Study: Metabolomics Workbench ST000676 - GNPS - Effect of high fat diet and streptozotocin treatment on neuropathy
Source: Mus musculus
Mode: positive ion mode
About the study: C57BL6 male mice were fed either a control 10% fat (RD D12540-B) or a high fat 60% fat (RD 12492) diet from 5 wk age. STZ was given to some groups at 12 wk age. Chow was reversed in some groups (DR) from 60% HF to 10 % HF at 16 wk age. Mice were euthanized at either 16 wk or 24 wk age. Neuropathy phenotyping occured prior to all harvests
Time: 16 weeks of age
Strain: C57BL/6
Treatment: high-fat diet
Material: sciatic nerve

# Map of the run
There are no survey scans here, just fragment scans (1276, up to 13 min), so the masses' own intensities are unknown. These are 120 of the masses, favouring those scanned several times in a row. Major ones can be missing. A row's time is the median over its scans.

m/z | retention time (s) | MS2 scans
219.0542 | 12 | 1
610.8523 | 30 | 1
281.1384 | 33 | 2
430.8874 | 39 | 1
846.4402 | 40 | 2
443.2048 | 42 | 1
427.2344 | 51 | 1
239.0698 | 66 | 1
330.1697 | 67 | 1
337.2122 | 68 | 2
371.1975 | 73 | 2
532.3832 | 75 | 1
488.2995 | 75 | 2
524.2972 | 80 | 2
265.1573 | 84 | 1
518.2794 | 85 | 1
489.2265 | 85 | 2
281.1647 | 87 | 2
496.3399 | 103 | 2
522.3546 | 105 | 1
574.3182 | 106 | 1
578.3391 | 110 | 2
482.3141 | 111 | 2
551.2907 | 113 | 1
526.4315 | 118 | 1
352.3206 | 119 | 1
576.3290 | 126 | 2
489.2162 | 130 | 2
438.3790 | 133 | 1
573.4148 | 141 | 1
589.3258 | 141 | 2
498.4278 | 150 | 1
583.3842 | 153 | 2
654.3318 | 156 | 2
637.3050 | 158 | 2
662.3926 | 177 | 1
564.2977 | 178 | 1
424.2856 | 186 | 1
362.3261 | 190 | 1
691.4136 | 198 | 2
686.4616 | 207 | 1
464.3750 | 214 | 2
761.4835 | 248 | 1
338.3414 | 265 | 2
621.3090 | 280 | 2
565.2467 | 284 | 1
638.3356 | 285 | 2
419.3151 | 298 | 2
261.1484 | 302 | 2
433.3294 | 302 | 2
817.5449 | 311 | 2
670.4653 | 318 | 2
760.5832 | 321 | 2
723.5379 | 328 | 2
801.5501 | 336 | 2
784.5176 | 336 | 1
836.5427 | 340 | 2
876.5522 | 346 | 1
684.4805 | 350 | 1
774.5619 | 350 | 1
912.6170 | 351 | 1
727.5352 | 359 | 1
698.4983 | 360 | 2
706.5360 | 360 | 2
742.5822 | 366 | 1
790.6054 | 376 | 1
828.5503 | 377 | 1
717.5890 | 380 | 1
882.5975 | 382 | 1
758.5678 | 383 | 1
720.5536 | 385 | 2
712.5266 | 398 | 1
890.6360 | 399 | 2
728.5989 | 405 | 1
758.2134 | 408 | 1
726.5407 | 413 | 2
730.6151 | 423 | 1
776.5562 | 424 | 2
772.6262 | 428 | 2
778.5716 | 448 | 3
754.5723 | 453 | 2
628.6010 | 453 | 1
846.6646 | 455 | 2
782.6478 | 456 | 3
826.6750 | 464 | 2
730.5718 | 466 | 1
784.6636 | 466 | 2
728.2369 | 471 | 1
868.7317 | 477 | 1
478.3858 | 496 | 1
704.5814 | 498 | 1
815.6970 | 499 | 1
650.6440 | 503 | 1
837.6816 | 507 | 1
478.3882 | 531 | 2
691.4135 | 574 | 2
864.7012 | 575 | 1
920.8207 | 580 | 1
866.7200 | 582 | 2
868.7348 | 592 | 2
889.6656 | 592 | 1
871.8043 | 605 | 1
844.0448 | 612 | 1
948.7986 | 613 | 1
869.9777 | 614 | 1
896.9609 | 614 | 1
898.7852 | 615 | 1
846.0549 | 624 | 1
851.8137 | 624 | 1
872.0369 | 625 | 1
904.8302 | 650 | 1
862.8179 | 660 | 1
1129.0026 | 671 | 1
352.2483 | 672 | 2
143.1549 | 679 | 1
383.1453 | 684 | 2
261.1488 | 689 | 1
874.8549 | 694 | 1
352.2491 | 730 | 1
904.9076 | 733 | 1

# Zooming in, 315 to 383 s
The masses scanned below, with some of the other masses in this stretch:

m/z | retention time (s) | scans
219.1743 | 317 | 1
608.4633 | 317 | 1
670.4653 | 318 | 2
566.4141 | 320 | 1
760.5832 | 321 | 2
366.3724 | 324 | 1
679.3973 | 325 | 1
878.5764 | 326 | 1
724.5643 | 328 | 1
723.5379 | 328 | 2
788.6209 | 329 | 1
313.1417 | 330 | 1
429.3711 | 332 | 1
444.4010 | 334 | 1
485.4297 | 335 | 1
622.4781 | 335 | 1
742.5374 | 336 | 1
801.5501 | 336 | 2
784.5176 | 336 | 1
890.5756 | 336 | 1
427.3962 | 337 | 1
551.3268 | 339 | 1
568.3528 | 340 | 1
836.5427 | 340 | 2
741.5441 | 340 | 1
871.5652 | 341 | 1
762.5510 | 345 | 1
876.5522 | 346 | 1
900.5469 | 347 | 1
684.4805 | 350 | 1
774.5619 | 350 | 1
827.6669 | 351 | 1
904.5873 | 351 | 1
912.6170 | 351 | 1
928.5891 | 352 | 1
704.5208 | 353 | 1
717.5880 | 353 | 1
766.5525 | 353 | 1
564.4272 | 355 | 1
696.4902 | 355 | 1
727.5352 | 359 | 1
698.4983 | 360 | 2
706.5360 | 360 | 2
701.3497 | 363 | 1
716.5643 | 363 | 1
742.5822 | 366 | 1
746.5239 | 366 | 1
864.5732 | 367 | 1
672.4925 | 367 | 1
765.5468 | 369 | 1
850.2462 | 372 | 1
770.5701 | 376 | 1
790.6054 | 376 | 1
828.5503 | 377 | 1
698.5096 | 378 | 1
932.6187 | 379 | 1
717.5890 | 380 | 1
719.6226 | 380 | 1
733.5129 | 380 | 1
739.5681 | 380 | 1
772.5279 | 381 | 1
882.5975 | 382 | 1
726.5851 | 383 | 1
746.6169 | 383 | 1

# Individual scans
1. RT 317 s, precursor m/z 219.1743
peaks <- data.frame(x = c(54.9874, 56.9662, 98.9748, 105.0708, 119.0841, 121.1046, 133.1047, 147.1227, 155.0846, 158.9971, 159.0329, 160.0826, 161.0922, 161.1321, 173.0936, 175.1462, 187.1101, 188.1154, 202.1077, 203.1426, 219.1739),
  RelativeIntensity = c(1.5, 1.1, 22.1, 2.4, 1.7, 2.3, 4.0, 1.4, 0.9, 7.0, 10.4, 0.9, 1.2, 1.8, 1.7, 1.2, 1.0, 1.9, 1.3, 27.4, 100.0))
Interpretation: By mass alone: 161.1321 C12H17+, 105.0708 C8H9+. No confident formula. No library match.

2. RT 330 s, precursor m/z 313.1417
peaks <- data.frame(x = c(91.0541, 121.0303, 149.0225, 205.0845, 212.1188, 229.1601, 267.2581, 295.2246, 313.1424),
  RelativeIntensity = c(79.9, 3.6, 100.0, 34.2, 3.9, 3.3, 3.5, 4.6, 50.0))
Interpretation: [M+H]+ of C19H20O4; probably Benzyl butyl phthalate, CCCCOC(=O)c1ccccc1C(=O)OCc1ccccc1 or a near isomer. Likely class: Benzene and substituted derivatives.
Structure candidates for C19H20O4 [M+H]+, most likely first:
- 0.44 Benzyl butyl phthalate, CCCCOC(=O)c1ccccc1C(=O)OCc1ccccc1
- 0.56 not listed
Peak formulas, by exact mass:
- m/z 313.1424 C19H21O4+ precursor
- m/z 205.0845 C12H13O3+
- m/z 149.0225 C8H5O3+
- m/z 91.0541 C7H7+

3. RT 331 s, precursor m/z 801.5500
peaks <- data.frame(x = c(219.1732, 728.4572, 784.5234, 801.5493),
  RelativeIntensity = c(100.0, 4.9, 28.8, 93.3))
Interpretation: Tentatively Irganox 3114, CC(C)(C)c1cc(Cn2c(=O)n(Cc3cc(C(C)(C)C)c(O)c(C(C)(C)C)c3)c(=O)n(Cc3cc(C(C)(C)C)c(O)c(C(C)(C)C)c3)c2=O)cc(C(C)(C)C)c1O (C48H69N3O6, [M+NH4]+). Likely class: Benzene and substituted derivatives.
Structure candidates for C48H69N3O6 [M+NH4]+, most likely first:
- 0.66 Irganox 3114, CC(C)(C)c1cc(Cn2c(=O)n(Cc3cc(C(C)(C)C)c(O)c(C(C)(C)C)c3)c(=O)n(Cc3cc(C(C)(C)C)c(O)c(C(C)(C)C)c3)c2=O)cc(C(C)(C)C)c1O
- 0.34 not listed
Peak formulas, by exact mass:
- m/z 801.5493 C48H73N4O6+ precursor
- m/z 784.5234 C48H70N3O6+ (NH3 lost)
- m/z 728.4572 C44H62N3O6+ (C4H11N lost)
- m/z 219.1732 C15H23O+

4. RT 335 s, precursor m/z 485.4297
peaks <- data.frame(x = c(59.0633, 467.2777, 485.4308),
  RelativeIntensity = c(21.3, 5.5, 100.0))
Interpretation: Ion formula C28H57N2O4+; adduct and structure open. Another ion of the same compound would help confirm this.

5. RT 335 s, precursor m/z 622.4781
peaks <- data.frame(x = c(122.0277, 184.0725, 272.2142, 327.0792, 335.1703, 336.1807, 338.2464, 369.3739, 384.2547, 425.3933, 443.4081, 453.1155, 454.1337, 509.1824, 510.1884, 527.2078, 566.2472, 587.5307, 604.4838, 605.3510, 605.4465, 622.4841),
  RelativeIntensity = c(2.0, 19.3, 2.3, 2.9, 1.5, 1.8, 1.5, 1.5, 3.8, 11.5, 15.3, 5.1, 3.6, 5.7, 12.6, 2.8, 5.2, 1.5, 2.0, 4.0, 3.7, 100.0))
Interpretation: Likely the lipid PC O-25:0 (C33H68NO7P, [M+H]+).

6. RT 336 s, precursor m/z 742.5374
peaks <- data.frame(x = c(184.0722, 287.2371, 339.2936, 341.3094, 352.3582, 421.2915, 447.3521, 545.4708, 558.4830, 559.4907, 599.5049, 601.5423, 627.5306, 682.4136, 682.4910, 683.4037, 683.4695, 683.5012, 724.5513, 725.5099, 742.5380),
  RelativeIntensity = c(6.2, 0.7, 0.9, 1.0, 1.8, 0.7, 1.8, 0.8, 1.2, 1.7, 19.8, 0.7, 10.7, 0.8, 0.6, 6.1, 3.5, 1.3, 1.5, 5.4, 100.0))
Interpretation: Tentative composition C41H77NO8P+. A better scan would help confirm this.
Peak formulas, by exact mass:
- m/z 742.5380 C41H77NO8P+ precursor
- m/z 725.5099 C41H74O8P+ (NH3 lost)
- m/z 683.5012 C39H72O7P+ (C2H5NO lost)
- m/z 599.5049 C39H67O4+
- m/z 352.3582 C23H46NO+
- m/z 184.0722 C5H15NO4P+

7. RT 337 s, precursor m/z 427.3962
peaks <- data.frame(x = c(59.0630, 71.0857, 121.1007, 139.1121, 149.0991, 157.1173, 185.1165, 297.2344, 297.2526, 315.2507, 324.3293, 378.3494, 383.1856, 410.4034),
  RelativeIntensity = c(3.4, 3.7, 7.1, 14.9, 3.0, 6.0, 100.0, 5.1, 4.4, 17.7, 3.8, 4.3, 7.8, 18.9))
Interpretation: By mass alone: 139.1121 C9H15O+, 121.1007 C9H13+. No confident formula. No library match.

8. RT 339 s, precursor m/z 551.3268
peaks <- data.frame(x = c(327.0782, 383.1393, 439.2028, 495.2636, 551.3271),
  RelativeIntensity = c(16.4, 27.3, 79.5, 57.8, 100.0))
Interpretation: Likely formula C34H47O4P ([M+H]+, ion C34H48O4P+). Likely class: Organic phosphoric acids and derivatives.
Structure candidates for C34H47O4P [M+H]+, most likely first:
- 0.54 bis(2,4-ditert-butylphenyl) phenyl phosphate, CC(C)(C)c1ccc(OP(=O)(Oc2ccccc2)Oc2ccc(C(C)(C)C)cc2C(C)(C)C)c(C(C)(C)C)c1
- 0.46 not listed
Peak formulas, by exact mass:
- m/z 551.3271 C34H48O4P+ precursor
- m/z 495.2636 C30H40O4P+ (C4H8 lost)
- m/z 439.2028 C26H32O4P+
- m/z 383.1393 C22H24O4P+
- m/z 327.0782 C18H16O4P+

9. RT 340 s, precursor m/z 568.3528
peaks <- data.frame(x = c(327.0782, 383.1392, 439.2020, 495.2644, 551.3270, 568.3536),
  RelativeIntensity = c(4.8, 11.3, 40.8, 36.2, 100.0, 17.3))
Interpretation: Elutes with scan 8, and the two masses fit one molecule, C34H47O4P, as [M+H]+ there and [M+NH4]+ here. So this ion is probably C34H51NO4P+.
Structure candidates for C34H47O4P [M+NH4]+, most likely first:
- 0.22 bis(2,4-ditert-butylphenyl) phenyl phosphate, CC(C)(C)c1ccc(OP(=O)(Oc2ccccc2)Oc2ccc(C(C)(C)C)cc2C(C)(C)C)c(C(C)(C)C)c1
- 0.12 CC(C)(C)c1ccc(OP(=O)(Oc2ccc(C(C)(C)C)cc2)Oc2ccc(C(C)(C)C)cc2C(C)(C)C)cc1 (in silico)
- 0.66 not listed
Peak formulas, by exact mass:
- m/z 568.3536 C34H51NO4P+ precursor
- m/z 551.3270 C34H48O4P+ (NH3 lost)
- m/z 495.2644 C30H40O4P+ (C4H11N lost)
- m/z 439.2020 C26H32O4P+
- m/z 383.1392 C22H24O4P+
- m/z 327.0782 C18H16O4P+

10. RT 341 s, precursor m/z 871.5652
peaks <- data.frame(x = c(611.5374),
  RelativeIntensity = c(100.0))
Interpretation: Likely formula C47H83O12P ([M+H]+, ion C47H84O12P+). Likely class: Glycerophospholipids.
Peak formulas, by exact mass:
- m/z 611.5374 C41H71O3+

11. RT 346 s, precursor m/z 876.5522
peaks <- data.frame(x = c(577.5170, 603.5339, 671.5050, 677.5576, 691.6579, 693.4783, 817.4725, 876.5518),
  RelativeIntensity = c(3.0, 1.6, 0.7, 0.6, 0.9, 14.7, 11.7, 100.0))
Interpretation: Likely formula C50H80NO8P ([M+Na]+, ion C50H80NNaO8P+). Likely class: Glycerophospholipids.
Peak formulas, by exact mass:
- m/z 876.5518 C50H80NNaO8P+ precursor
- m/z 817.4725 C47H71NaO8P+ (C3H9N lost)

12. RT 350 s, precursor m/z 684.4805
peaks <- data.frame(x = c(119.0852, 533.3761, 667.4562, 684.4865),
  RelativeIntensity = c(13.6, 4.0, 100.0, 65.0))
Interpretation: Precursor loses NH3 to 667.4562. By mass alone: 119.0852 C9H11+. No confident formula. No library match.

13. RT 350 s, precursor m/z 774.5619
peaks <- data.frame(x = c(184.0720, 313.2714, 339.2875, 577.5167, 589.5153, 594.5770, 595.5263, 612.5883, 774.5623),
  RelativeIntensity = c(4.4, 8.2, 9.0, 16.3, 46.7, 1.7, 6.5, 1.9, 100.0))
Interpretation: Tentative composition C42H81NO9P+.
Peak formulas, by exact mass:
- m/z 774.5623 C42H81NO9P+ precursor
- m/z 612.5883 C38H78NO4+
- m/z 595.5263 C37H71O5+
- m/z 589.5153 C38H69O4+
- m/z 577.5167 C37H69O4+
- m/z 339.2875 C21H39O3+
- m/z 313.2714 C19H37O3+
- m/z 184.0720 C5H15NO4P+

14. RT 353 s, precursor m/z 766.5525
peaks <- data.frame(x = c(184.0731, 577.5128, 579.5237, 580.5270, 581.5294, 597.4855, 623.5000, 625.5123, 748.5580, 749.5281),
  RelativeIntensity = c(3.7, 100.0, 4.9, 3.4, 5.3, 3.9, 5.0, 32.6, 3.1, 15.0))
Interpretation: Tentative composition C40H81NO10P+.
Peak formulas, by exact mass:
- m/z 749.5281 C40H78O10P+ (NH3 lost)
- m/z 625.5123 C34H74O7P+
- m/z 623.5000 C34H72O7P+

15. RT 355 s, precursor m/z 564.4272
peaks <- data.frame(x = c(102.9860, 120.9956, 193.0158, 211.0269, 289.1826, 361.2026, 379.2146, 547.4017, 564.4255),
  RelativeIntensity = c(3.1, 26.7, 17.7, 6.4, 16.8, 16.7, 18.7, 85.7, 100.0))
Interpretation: Tentatively Propanoic acid, 3,3'-sulfonylbis-, didodecyl ester, CCCCCCCCCCCCOC(=O)CCS(=O)(=O)CCC(=O)OCCCCCCCCCCCC or a related isomer (C30H58O6S, [M+NH4]+).
Peak formulas, by exact mass:
- m/z 564.4255 C30H62NO6S+ precursor
- m/z 547.4017 C30H59O6S+ (NH3 lost)
- m/z 379.2146 C18H35O6S+
- m/z 289.1826 C15H29O3S+
- m/z 211.0269 C6H11O6S+
- m/z 193.0158 C6H9O5S+
- m/z 120.9956 C3H5O3S+

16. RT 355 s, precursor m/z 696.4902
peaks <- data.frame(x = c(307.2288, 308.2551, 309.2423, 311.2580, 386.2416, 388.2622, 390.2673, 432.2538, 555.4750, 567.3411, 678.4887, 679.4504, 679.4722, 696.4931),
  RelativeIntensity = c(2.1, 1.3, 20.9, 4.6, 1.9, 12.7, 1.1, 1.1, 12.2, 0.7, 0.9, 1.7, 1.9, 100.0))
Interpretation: Likely the lipid PE O-34:5 (C39H70NO7P, [M+H]+).
Peak formulas, by exact mass:
- m/z 696.4931 C39H71NO7P+ precursor
- m/z 679.4722 C39H68O7P+ (NH3 lost)
- m/z 678.4887 C39H69NO6P+ (H2O lost)
- m/z 555.4750 C37H63O3+
- m/z 388.2622 C20H39NO4P+
- m/z 311.2580 C19H35O3+
- m/z 309.2423 C19H33O3+

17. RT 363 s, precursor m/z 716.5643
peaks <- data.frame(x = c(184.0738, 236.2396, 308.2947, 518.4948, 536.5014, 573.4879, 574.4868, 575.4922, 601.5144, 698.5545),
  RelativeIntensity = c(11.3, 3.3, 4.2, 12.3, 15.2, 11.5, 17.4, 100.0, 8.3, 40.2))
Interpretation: Ion formula C40H78NO9+; adduct and structure open.

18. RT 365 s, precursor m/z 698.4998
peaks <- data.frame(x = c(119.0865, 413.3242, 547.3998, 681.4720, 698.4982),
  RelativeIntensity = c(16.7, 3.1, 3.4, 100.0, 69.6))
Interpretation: Tentative composition C42H68NO7+.
Structure candidates for C42H64O7 [M+NH4]+, most likely first:
- 0.14 CCCCCCCCCCCCCCCCCC(=O)OCC(O)C1OC(c2ccc(C)c(C)c2)OC2COC(c3ccc(C)c(C)c3)OC21
- 0.86 not listed
Peak formulas, by exact mass:
- m/z 698.4982 C42H68NO7+ precursor
- m/z 681.4720 C42H65O7+ (NH3 lost)
- m/z 119.0865 C9H11+

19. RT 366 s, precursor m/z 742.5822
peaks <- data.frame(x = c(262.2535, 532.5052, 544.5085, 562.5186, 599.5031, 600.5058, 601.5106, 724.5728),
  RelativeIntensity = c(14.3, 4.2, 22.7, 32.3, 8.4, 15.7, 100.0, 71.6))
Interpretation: Ion formula C42H80NO9+; adduct and structure open. Likely class: Sphingolipids.
Peak formulas, by exact mass:
- m/z 724.5728 C42H78NO8+ (H2O lost)
- m/z 599.5031 C39H67O4+
- m/z 562.5186 C36H68NO3+
- m/z 544.5085 C36H66NO2+
- m/z 532.5052 C35H66NO2+
- m/z 262.2535 C18H32N+

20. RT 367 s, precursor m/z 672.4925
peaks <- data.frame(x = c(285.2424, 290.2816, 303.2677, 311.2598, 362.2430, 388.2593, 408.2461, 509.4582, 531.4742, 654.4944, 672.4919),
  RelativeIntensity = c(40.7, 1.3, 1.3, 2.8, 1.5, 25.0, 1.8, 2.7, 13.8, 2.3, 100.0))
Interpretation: A weak lead: PE O-32:3, C37H70NO7P, [M+H]+.
Peak formulas, by exact mass:
- m/z 672.4919 C37H71NO7P+ precursor
- m/z 531.4742 C35H63O3+
- m/z 388.2593 C20H39NO4P+
- m/z 285.2424 C17H33O3+

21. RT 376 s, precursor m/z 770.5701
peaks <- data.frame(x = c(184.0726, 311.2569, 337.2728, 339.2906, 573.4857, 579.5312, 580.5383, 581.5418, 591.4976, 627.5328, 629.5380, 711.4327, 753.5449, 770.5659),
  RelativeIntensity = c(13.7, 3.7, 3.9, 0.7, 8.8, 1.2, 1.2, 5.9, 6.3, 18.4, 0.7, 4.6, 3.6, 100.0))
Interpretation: Tentative composition C43H81NO8P+. A better scan would help confirm this.
Peak formulas, by exact mass:
- m/z 770.5659 C43H81NO8P+ precursor
- m/z 753.5449 C43H78O8P+ (NH3 lost)
- m/z 627.5328 C41H71O4+
- m/z 591.4976 C37H67O5+
- m/z 579.5312 C37H71O4+
- m/z 573.4857 C37H65O4+
- m/z 337.2728 C21H37O3+
- m/z 311.2569 C19H35O3+
- m/z 184.0726 C5H15NO4P+

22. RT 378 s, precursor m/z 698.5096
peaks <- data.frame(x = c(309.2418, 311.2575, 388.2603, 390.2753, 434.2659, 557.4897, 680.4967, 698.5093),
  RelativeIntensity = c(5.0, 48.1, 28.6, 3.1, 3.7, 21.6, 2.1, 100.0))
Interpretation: A weak lead: PE O-34:4, C39H72NO7P, [M+H]+.
Peak formulas, by exact mass:
- m/z 698.5093 C39H73NO7P+ precursor
- m/z 680.4967 C39H71NO6P+ (H2O lost)
- m/z 557.4897 C37H65O3+
- m/z 434.2659 C21H41NO6P+
- m/z 390.2753 C20H41NO4P+
- m/z 388.2603 C20H39NO4P+
- m/z 311.2575 C19H35O3+
- m/z 309.2418 C19H33O3+

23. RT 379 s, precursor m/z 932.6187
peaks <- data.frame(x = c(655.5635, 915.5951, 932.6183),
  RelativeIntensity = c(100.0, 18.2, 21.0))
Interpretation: A weak lead: PI 40:4, C49H87O13P, [M+NH4]+.
Peak formulas, by exact mass:
- m/z 932.6183 C49H91NO13P+ precursor
- m/z 915.5951 C49H88O13P+ (NH3 lost)
- m/z 655.5635 C43H75O4+

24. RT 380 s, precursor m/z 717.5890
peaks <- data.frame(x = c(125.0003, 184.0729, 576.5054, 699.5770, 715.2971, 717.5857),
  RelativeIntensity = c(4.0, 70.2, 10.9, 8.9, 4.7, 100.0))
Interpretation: Level 3: SM 35:1;O2 | C40H81N2O6P | [M+H]+.
Peak formulas, by exact mass:
- m/z 717.5857 C40H82N2O6P+ precursor
- m/z 699.5770 C40H80N2O5P+ (H2O lost)
- m/z 184.0729 C5H15NO4P+
- m/z 125.0003 C2H6O4P+

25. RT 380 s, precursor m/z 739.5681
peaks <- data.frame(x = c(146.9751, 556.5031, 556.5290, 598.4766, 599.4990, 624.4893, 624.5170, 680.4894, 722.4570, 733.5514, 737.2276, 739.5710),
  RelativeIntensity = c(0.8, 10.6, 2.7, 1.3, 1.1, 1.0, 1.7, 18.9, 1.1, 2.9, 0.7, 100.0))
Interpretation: Elutes with scan 24, and together they fit one molecule, C40H81N2O6P, as [M+H]+ there and [M+Na]+ here. The ion is then C40H81N2NaO6P+.

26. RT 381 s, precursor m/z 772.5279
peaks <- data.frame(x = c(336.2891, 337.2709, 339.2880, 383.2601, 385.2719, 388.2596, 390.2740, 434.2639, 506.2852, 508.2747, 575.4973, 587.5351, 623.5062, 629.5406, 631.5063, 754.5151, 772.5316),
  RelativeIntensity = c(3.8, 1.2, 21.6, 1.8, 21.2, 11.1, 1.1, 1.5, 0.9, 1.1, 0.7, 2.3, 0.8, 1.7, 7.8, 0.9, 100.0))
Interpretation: Likely the lipid PE O-40:9 (C45H74NO7P, [M+H]+).
Peak formulas, by exact mass:
- m/z 772.5316 C45H75NO7P+ precursor
- m/z 754.5151 C45H73NO6P+ (H2O lost)
- m/z 587.5351 C39H71O3+
- m/z 434.2639 C21H41NO6P+
- m/z 390.2740 C20H41NO4P+
- m/z 388.2596 C20H39NO4P+
- m/z 339.2880 C21H39O3+
- m/z 337.2709 C21H37O3+
- m/z 336.2891 C21H38NO2+

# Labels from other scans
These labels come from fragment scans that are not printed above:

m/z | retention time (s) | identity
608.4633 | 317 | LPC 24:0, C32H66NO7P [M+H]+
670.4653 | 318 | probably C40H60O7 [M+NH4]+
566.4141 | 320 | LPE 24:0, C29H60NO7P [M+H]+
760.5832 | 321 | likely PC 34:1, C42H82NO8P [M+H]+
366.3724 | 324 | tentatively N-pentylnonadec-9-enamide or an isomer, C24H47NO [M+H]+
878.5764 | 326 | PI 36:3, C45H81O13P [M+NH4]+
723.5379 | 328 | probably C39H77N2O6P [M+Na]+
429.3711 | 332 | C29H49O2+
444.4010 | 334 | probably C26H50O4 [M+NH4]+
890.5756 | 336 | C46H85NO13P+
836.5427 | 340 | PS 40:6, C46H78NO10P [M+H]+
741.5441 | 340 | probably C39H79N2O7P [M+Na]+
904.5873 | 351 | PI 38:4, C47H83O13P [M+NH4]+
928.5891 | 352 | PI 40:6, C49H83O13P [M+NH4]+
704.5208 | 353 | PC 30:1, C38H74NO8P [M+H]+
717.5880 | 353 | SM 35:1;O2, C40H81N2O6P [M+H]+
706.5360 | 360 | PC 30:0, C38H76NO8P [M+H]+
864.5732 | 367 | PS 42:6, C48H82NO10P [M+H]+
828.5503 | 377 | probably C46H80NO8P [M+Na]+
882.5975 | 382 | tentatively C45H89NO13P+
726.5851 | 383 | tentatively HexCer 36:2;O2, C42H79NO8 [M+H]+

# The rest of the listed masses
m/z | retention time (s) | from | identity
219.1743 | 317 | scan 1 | not assigned
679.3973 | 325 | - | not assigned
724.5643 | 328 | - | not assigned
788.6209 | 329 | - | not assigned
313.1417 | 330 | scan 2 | likely Benzyl butyl phthalate or an isomer, C19H20O4 [M+H]+, usually a lab contaminant
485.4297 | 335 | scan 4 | probably C28H57N2O4+
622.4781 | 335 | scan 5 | likely PC O-25:0, C33H68NO7P [M+H]+
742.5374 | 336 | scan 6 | tentatively C41H77NO8P+
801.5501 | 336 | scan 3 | tentatively Irganox 3114, C48H69N3O6 [M+NH4]+, usually a lab contaminant
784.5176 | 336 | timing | probably [M+H]+ of the molecule that gives 801.5501 (tentatively Irganox 3114), usually a lab contaminant
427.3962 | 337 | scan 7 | not assigned
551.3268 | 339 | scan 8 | probably C34H47O4P [M+H]+
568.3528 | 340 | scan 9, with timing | probably [M+NH4]+ of the molecule that gives 551.3268 (C34H47O4P)
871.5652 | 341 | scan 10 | probably C47H83O12P [M+H]+
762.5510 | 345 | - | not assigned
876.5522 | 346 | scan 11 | probably C50H80NO8P [M+Na]+
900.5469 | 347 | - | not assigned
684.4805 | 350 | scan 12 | not assigned
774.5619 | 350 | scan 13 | tentatively C42H81NO9P+
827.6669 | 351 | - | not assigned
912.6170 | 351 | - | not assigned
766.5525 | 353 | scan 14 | tentatively C40H81NO10P+
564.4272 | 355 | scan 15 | tentatively Propanoic acid, 3,3'-sulfonylbis-, didodecyl ester or an isomer, C30H58O6S [M+NH4]+, usually a lab contaminant
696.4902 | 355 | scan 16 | likely PE O-34:5, C39H70NO7P [M+H]+
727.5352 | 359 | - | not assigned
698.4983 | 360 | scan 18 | tentatively C42H68NO7+
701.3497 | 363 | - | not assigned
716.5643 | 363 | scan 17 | probably C40H78NO9+
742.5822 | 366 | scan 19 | C42H80NO9+
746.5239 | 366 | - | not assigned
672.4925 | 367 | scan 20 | tentatively PE O-32:3, C37H70NO7P [M+H]+
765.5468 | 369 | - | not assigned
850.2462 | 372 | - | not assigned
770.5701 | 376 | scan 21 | tentatively C43H81NO8P+
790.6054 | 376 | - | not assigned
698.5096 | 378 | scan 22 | tentatively PE O-34:4, C39H72NO7P [M+H]+
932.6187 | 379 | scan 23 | tentatively PI 40:4, C49H87O13P [M+NH4]+
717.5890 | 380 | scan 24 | SM 35:1;O2, C40H81N2O6P [M+H]+
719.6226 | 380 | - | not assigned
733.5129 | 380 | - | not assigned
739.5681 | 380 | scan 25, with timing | probably [M+Na]+ of the molecule that gives 717.5890 (SM 35:1;O2)
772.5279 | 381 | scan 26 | likely PE O-40:9, C45H74NO7P [M+H]+
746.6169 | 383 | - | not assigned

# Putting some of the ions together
- At 336 s, 2 masses probably come from one molecule, tentatively Irganox 3114 (C48H69N3O6), usually a lab contaminant: 801.5501 [M+NH4]+ and 784.5176 [M+H]+.
- At 339 s, 2 masses probably come from one molecule, C34H47O4P: 551.3268 [M+H]+ and 568.3528 [M+NH4]+.
- At 380 s, 2 masses probably come from one molecule, SM 35:1;O2 (C40H81N2O6P): 717.5890 [M+H]+ and 739.5681 [M+Na]+.